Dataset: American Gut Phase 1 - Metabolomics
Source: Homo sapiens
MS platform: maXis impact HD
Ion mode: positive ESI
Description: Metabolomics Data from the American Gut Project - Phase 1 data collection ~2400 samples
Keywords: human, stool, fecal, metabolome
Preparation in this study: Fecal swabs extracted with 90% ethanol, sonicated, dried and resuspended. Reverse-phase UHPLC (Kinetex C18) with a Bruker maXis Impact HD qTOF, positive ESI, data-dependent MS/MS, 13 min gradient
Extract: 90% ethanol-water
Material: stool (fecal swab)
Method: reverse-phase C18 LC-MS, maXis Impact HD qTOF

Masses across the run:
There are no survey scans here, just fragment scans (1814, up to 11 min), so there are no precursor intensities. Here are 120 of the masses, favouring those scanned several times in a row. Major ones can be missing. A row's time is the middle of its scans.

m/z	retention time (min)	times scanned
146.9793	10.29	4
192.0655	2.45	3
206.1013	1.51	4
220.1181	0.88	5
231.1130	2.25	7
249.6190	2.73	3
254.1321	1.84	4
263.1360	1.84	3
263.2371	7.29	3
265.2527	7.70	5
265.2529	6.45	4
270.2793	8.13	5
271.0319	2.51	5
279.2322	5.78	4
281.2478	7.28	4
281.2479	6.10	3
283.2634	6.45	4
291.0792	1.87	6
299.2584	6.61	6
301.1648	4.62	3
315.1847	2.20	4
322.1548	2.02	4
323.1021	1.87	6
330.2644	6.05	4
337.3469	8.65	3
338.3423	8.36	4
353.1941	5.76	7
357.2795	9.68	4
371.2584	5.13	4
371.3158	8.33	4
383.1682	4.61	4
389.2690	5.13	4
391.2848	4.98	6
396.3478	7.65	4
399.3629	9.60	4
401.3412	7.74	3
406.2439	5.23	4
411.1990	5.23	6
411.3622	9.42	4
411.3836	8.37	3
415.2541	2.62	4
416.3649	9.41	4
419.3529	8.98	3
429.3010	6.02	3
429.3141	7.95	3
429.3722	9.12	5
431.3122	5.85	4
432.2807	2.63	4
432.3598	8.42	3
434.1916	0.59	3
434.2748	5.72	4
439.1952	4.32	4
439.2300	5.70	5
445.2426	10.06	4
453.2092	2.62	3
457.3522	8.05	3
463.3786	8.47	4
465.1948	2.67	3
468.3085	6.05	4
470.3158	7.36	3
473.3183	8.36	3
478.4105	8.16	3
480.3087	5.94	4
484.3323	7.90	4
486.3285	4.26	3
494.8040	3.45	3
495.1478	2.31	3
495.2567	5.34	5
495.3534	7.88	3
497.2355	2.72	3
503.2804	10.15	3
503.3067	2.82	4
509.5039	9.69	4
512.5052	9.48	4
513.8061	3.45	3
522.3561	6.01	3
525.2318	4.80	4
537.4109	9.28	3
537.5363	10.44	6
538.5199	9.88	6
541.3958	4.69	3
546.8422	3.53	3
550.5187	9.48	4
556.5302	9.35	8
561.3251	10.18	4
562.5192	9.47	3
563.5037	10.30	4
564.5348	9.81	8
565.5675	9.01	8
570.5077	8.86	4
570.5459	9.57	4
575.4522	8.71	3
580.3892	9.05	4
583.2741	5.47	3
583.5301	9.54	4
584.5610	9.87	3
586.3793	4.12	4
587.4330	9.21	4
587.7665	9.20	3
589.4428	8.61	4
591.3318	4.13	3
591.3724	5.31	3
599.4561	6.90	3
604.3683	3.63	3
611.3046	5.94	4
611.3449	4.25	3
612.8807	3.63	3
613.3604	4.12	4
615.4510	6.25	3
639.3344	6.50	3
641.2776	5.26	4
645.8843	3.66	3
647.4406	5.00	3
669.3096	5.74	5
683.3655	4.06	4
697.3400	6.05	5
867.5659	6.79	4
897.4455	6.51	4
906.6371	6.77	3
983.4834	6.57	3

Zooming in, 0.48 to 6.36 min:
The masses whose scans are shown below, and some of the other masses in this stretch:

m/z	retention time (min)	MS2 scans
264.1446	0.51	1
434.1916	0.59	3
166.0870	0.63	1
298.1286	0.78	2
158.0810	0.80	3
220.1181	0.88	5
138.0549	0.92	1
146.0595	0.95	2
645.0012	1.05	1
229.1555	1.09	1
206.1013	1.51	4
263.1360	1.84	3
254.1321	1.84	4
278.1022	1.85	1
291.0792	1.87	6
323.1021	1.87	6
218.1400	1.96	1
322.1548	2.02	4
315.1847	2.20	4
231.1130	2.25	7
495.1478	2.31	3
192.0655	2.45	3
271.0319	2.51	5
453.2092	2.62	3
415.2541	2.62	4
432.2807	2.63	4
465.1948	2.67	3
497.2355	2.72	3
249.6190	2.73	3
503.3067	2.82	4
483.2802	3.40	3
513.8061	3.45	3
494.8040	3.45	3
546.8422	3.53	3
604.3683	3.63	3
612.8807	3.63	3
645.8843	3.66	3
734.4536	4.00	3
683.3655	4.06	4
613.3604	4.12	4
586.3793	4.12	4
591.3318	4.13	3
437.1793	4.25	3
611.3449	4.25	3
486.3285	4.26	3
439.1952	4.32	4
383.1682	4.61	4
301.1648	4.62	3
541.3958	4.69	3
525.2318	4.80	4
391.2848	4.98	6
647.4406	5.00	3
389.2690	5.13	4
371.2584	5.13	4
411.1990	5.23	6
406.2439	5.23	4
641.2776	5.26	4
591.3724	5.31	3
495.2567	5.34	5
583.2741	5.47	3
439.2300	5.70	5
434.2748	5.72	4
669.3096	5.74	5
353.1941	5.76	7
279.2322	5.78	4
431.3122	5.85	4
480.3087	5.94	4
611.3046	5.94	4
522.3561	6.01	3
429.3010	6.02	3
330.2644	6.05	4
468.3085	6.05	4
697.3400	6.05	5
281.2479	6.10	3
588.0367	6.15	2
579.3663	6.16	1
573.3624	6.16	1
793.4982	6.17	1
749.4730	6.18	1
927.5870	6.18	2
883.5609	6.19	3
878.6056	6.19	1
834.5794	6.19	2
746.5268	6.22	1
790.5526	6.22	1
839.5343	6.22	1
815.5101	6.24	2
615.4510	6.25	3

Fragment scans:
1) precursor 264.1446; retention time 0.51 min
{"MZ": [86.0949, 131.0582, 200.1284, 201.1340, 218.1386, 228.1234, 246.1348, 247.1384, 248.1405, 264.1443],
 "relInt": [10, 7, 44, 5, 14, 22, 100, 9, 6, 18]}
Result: Ion formula C11H22NO6+; adduct and structure open. This scan alone may not settle the call.

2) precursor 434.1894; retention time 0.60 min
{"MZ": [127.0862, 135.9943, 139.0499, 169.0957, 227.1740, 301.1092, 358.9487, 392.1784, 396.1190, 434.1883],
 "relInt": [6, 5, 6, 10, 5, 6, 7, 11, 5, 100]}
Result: Mass differences fit C2H2O to 392.1784. By mass alone: 139.0499 C6H7N2O2+, 127.0862 C6H11N2O+. Formula: undetermined. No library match.

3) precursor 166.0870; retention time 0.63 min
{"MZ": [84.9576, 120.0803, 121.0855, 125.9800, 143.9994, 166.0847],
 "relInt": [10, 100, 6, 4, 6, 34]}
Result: Mass differences fit CH2O2 to 120.0803. By mass alone: 120.0803 C8H10N+. Formula: undetermined. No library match.

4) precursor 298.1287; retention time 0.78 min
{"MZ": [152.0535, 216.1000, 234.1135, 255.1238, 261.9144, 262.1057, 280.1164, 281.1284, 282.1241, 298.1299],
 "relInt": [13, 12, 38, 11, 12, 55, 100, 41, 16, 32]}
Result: Best ion formula, uncertain: C14H20NO6+.

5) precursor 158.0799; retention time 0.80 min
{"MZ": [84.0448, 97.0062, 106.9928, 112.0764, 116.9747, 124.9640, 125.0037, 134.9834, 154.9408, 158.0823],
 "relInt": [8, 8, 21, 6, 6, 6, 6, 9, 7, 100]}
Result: Formula: undetermined. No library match.

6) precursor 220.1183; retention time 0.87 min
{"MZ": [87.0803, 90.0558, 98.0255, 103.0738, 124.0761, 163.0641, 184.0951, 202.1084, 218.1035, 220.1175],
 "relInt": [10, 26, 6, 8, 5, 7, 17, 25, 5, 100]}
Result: Best ion formula, uncertain: C9H18NO5+.

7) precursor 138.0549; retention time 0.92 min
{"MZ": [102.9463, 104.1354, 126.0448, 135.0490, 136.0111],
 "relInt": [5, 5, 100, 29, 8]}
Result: Ion formula C7H8NO2+; adduct and structure open. This scan alone may not settle the call. Much of the strong signal is not assigned to this ion.

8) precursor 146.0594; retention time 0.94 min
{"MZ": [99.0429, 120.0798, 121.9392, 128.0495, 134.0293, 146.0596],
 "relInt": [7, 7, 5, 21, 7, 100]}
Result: Mass differences fit H2O to 128.0495. By mass alone: 128.0495 C9H6N+. Formula: undetermined. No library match.

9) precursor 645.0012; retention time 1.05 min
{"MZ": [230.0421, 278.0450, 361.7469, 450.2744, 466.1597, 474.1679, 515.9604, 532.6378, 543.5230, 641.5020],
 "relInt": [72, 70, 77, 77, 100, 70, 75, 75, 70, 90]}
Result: Reads as inorganic or metal-containing ion. Confidence 0.65.

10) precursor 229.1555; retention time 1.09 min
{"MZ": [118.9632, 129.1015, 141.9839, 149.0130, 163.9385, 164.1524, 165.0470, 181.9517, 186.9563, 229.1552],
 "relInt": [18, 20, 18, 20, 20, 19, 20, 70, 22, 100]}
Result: Best ion formula, uncertain: C11H21N2O3+. This scan alone may not settle the call. Much of the strong signal is not assigned to this ion.

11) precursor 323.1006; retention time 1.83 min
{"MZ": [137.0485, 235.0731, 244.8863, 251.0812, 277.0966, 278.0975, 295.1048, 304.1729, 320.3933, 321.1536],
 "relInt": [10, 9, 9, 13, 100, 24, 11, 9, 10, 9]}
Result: Best ion formula, uncertain: C11H20N2O7P+. This scan alone may not settle the call.

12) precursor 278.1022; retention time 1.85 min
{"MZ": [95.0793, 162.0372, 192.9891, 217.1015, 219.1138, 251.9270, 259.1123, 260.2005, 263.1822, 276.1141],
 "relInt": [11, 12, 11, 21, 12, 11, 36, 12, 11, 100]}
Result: Best ion formula, uncertain: C14H16NO5+. This ion alone may not settle the call.

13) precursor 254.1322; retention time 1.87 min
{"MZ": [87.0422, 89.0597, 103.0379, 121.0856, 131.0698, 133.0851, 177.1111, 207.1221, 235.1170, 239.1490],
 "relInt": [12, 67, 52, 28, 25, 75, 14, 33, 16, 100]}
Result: Formula: undetermined. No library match.

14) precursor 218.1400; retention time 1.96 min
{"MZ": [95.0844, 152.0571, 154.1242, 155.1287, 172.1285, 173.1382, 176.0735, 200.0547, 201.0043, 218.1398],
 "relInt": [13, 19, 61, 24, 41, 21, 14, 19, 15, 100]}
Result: Mass differences fit CH2O2 + H2O to 154.1242. Formula: undetermined. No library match.

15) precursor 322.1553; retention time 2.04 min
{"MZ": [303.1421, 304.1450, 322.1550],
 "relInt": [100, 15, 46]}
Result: Best ion formula, uncertain: C19H20N3O2+. This scan alone may not settle the call.

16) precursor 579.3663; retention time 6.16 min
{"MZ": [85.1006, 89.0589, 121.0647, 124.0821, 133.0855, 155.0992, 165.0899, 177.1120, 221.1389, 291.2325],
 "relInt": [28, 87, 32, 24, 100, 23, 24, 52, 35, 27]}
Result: By mass alone: 133.0855 C6H13O3+, 121.0647 C8H9O+, 85.1006 C6H13+. Formula: undetermined. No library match.

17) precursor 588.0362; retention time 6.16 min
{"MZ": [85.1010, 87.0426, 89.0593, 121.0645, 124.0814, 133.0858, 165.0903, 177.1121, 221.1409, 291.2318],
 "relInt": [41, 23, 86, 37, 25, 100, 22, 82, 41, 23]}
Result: By mass alone: 133.0858 C6H13O3+, 121.0645 C8H9O+, 89.0593 C4H9O2+, 85.1010 C6H13+. Formula: undetermined. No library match.

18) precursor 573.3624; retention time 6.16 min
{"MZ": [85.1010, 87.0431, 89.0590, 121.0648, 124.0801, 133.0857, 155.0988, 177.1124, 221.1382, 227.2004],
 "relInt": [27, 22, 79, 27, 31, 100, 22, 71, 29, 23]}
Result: C30H53O10+; most likely C30H52O10 as [M+H]+. No structure assigned. Confidence 0.85.
Peak assignments: m/z 227.2004 C14H27O2+ | m/z 221.1382 C10H21O5+ | m/z 177.1124 C8H17O4+ | m/z 133.0857 C6H13O3+ | m/z 121.0648 C8H9O+ | m/z 89.0590 C4H9O2+ | m/z 87.0431 C4H7O2+ | m/z 85.1010 C6H13+

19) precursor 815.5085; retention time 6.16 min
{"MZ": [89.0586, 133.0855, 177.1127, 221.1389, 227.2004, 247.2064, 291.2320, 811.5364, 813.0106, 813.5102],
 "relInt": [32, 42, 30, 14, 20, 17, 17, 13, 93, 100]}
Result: By mass alone: 133.0855 C6H13O3+. Formula: undetermined. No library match.

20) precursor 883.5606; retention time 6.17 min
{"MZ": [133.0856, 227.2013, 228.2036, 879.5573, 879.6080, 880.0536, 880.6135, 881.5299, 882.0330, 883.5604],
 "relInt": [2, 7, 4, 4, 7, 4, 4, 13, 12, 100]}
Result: Best ion formula, uncertain: C42H84NaO17+.

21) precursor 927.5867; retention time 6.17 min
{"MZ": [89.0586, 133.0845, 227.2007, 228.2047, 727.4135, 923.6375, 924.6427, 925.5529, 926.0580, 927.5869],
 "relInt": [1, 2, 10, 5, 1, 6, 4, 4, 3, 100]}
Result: Best ion formula, uncertain: C44H88NaO18+. This scan alone may not settle the call.

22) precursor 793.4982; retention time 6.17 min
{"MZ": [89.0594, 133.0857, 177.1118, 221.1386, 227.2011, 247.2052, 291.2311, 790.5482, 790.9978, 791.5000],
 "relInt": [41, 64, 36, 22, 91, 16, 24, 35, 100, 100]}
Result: By mass alone: 133.0857 C6H13O3+, 89.0594 C4H9O2+. Formula: undetermined. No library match.

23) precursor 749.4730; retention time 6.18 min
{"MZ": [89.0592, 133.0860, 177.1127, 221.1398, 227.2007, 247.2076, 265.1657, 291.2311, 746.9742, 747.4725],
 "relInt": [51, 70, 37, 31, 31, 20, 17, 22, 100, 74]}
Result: By mass alone: 133.0860 C6H13O3+, 89.0592 C4H9O2+. Formula: undetermined. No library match.

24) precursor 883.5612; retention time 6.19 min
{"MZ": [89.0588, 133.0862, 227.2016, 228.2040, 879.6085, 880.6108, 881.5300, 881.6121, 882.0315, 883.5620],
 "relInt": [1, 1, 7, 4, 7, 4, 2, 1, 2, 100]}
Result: Best ion formula, uncertain: C42H84NaO17+.

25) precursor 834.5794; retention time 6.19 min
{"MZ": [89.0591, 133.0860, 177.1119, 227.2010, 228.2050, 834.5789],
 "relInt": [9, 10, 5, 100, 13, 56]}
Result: [M+NH4]+ of C40H80O16; probably CCCCCCCCCCCC(=O)OCCOCCOCCOCCOCCOCCOCCOCCOCCOCCOCCOCCOCCOCCO or a near isomer. Confidence 0.76.
Peak assignments: m/z 834.5789 precursor | m/z 227.2010 C14H27O2+ | m/z 177.1119 C8H17O4+ | m/z 133.0860 C6H13O3+ | m/z 89.0591 C4H9O2+

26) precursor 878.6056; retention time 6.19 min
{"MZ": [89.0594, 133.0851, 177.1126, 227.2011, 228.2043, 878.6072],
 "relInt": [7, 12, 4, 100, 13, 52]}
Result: [M+NH4]+ of C42H84O17; probably CCCCCCCCCCCC(=O)OCCOCCOCCOCCOCCOCCOCCOCCOCCOCCOCCOCCOCCOCCOCCO or a near isomer. Confidence 0.76.
Peak assignments: m/z 878.6072 precursor | m/z 227.2011 C14H27O2+ | m/z 177.1126 C8H17O4+ | m/z 133.0851 C6H13O3+ | m/z 89.0594 C4H9O2+

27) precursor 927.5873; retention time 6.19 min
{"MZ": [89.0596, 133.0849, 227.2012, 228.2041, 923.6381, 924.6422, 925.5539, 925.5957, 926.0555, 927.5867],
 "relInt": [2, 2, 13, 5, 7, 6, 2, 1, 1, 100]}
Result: Best ion formula, uncertain: C44H88NaO18+. This scan alone may not settle the call.

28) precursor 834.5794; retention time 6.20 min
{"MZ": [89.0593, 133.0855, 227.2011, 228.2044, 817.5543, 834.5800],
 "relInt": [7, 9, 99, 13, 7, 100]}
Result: [M+NH4]+ of C40H80O16; probably CCCCCCCCCCCC(=O)OCCOCCOCCOCCOCCOCCOCCOCCOCCOCCOCCOCCOCCOCCO or a near isomer. Confidence 0.76. Class: Fatty Acyls.
Peak assignments: m/z 834.5800 precursor | m/z 227.2011 C14H27O2+ | m/z 133.0855 C6H13O3+ | m/z 89.0593 C4H9O2+

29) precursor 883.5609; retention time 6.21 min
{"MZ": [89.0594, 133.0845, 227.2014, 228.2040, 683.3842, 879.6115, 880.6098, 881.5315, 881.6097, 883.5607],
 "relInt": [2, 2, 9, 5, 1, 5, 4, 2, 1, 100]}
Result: Appears at about the same time as scan 26, and the two masses fit one molecule, C42H84O17, as [M+NH4]+ there and [M+Na]+ here. That would make the ion C42H84NaO17+.

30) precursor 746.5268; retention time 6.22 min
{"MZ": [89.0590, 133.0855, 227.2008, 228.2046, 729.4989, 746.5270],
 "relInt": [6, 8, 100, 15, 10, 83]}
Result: [M+NH4]+ of C36H72O14; probably CCCCCCCCCCCC(=O)OCCOCCOCCOCCOCCOCCOCCOCCOCCOCCOCCOCCO or a near isomer. Confidence 0.72.
Peak assignments: m/z 746.5270 precursor | m/z 729.4989 C36H73O14+ (NH3 lost) | m/z 227.2008 C14H27O2+ | m/z 133.0855 C6H13O3+ | m/z 89.0590 C4H9O2+

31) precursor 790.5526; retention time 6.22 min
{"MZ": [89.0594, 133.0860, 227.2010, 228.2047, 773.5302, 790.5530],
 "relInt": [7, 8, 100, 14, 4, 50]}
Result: [M+NH4]+ of C38H76O15; probably CCCCCCCCCCCC(=O)OCCOCCOCCOCCOCCOCCOCCOCCOCCOCCOCCOCCOCCO or a near isomer. Confidence 0.74.
Peak assignments: m/z 790.5530 precursor | m/z 227.2010 C14H27O2+ | m/z 133.0860 C6H13O3+ | m/z 89.0594 C4H9O2+

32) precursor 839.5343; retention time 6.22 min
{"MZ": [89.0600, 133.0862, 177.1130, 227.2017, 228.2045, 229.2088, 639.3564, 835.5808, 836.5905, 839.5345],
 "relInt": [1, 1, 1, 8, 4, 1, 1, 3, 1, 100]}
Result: Appears at about the same time as scan 25, and together they fit one molecule, C40H80O16, as [M+NH4]+ there and [M+Na]+ here. That would make the ion C40H80NaO16+.

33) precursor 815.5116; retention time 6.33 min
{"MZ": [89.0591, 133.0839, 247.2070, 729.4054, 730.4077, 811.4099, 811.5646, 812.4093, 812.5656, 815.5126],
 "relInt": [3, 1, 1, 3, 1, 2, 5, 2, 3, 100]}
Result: Best ion formula, uncertain: C41H76NaO14+. This ion alone may not settle the call.

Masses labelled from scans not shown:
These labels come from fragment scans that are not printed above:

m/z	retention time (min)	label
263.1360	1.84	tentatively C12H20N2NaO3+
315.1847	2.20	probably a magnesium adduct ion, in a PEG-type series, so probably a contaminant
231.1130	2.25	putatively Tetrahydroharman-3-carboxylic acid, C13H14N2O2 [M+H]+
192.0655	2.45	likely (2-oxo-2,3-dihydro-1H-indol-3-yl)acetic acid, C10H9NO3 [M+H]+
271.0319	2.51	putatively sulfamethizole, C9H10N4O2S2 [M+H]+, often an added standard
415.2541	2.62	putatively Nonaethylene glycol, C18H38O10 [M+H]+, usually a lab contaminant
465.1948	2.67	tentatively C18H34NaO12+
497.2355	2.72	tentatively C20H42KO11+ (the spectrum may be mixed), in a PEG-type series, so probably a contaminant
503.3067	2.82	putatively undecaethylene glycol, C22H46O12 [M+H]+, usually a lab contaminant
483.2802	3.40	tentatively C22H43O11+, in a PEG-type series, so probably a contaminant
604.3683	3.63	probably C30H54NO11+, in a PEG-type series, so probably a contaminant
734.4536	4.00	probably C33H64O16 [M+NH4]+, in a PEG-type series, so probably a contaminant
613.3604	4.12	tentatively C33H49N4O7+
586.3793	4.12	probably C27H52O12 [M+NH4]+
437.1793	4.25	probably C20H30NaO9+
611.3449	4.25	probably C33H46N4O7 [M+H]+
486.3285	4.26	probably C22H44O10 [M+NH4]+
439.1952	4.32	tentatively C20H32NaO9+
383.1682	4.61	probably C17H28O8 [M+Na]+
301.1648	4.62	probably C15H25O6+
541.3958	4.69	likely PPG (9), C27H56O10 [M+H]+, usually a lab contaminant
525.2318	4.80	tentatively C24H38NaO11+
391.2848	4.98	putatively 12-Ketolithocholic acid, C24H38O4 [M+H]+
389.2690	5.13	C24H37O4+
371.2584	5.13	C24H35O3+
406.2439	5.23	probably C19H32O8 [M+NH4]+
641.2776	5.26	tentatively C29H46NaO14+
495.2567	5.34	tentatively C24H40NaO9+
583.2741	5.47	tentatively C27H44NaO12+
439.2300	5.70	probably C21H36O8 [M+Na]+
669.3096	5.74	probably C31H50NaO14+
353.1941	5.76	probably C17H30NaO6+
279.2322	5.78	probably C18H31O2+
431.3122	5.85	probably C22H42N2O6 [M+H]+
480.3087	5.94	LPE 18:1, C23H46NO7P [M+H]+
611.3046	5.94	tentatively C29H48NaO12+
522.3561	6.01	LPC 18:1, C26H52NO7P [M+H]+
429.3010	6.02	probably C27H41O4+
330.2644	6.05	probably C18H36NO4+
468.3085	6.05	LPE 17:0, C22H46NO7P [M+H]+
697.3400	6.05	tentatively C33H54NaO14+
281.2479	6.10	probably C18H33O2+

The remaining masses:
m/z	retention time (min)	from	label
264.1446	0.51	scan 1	probably C11H22NO6+
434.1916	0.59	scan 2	no label
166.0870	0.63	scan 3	no label
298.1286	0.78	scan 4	tentatively C14H20NO6+
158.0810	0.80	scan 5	no label
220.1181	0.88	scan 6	tentatively C9H18NO5+
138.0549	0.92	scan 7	probably C7H8NO2+ (the spectrum may be mixed)
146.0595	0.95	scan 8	no label
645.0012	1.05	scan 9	probably an inorganic or metal-containing ion
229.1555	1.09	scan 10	tentatively C11H21N2O3+ (the spectrum may be mixed)
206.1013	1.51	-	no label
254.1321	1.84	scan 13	no label
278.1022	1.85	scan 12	tentatively C14H16NO5+
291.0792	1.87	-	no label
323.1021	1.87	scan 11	tentatively C11H20N2O7P+
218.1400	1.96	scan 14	no label
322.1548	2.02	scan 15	tentatively C19H20N3O2+
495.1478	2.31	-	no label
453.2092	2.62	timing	probably [M+K]+ of the molecule that gives 415.2541 (putatively Nonaethylene glycol), usually a lab contaminant
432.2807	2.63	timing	probably [M+NH4]+ of the molecule that gives 415.2541 (putatively Nonaethylene glycol), usually a lab contaminant
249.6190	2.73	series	likely a PEG-type polymer or detergent, one of a series 44.026 Da apart in neutral mass
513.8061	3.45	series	likely a PEG-type polymer or detergent, one of a series 44.026 Da apart in neutral mass
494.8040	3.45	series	likely a PEG-type polymer or detergent, one of a series 44.026 Da apart in neutral mass
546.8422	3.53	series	likely a PEG-type polymer or detergent, one of a series 44.026 Da apart in neutral mass
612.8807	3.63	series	likely a PEG-type polymer or detergent, one of a series 44.026 Da apart in neutral mass
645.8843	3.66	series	likely a PEG-type polymer or detergent, one of a series 44.026 Da apart in neutral mass
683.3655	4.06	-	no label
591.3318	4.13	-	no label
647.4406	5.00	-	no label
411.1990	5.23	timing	probably [M+Na]+ of the molecule that gives 406.2439 (C19H32O8)
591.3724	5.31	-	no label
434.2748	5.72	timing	probably [M+NH4]+ of the molecule that gives 439.2300 (C21H36O8)
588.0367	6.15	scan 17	no label
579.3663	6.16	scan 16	no label
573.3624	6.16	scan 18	probably C30H52O10 [M+H]+
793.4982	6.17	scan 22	no label
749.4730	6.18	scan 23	no label
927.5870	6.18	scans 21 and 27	tentatively C44H88NaO18+
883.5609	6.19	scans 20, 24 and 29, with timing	probably [M+Na]+ of the molecule that gives 878.6056 (C42H84O17), usually a lab contaminant
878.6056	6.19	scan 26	likely CCCCCCCCCCCC(=O)OCCOCCOCCOCCOCCOCCOCCOCCOCCOCCOCCOCCOCCOCCOCCO or an isomer, C42H84O17 [M+NH4]+, usually a lab contaminant
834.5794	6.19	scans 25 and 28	likely CCCCCCCCCCCC(=O)OCCOCCOCCOCCOCCOCCOCCOCCOCCOCCOCCOCCOCCOCCO or an isomer, C40H80O16 [M+NH4]+, usually a lab contaminant
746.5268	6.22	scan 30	likely CCCCCCCCCCCC(=O)OCCOCCOCCOCCOCCOCCOCCOCCOCCOCCOCCOCCO or an isomer, C36H72O14 [M+NH4]+, usually a lab contaminant
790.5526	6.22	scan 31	likely CCCCCCCCCCCC(=O)OCCOCCOCCOCCOCCOCCOCCOCCOCCOCCOCCOCCOCCO or an isomer, C38H76O15 [M+NH4]+, usually a lab contaminant
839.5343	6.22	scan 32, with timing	probably [M+Na]+ of the molecule that gives 834.5794 (C40H80O16), usually a lab contaminant
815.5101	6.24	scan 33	tentatively C41H76NaO14+
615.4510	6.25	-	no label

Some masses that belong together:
- At 2.62 min, 3 masses probably come from one molecule, putatively Nonaethylene glycol (C18H38O10), usually a lab contaminant: 415.2541 [M+H]+, 432.2807 [M+NH4]+ and 453.2092 [M+K]+.
- At 5.23 min, 2 masses probably come from one molecule, C19H32O8: 406.2439 [M+NH4]+ and 411.1990 [M+Na]+.
- At 5.70 min, 2 masses probably come from one molecule, C21H36O8: 439.2300 [M+Na]+ and 434.2748 [M+NH4]+.
- At 6.19 min, 2 masses probably come from one molecule, likely CCCCCCCCCCCC(=O)OCCOCCOCCOCCOCCOCCOCCOCCOCCOCCOCCOCCOCCOCCOCCO or an isomer (C42H84O17), usually a lab contaminant: 878.6056 [M+NH4]+ and 883.5609 [M+Na]+.
- At 6.19 min, 2 masses probably come from one molecule, likely CCCCCCCCCCCC(=O)OCCOCCOCCOCCOCCOCCOCCOCCOCCOCCOCCOCCOCCOCCO or an isomer (C40H80O16), usually a lab contaminant: 834.5794 [M+NH4]+ and 839.5343 [M+Na]+.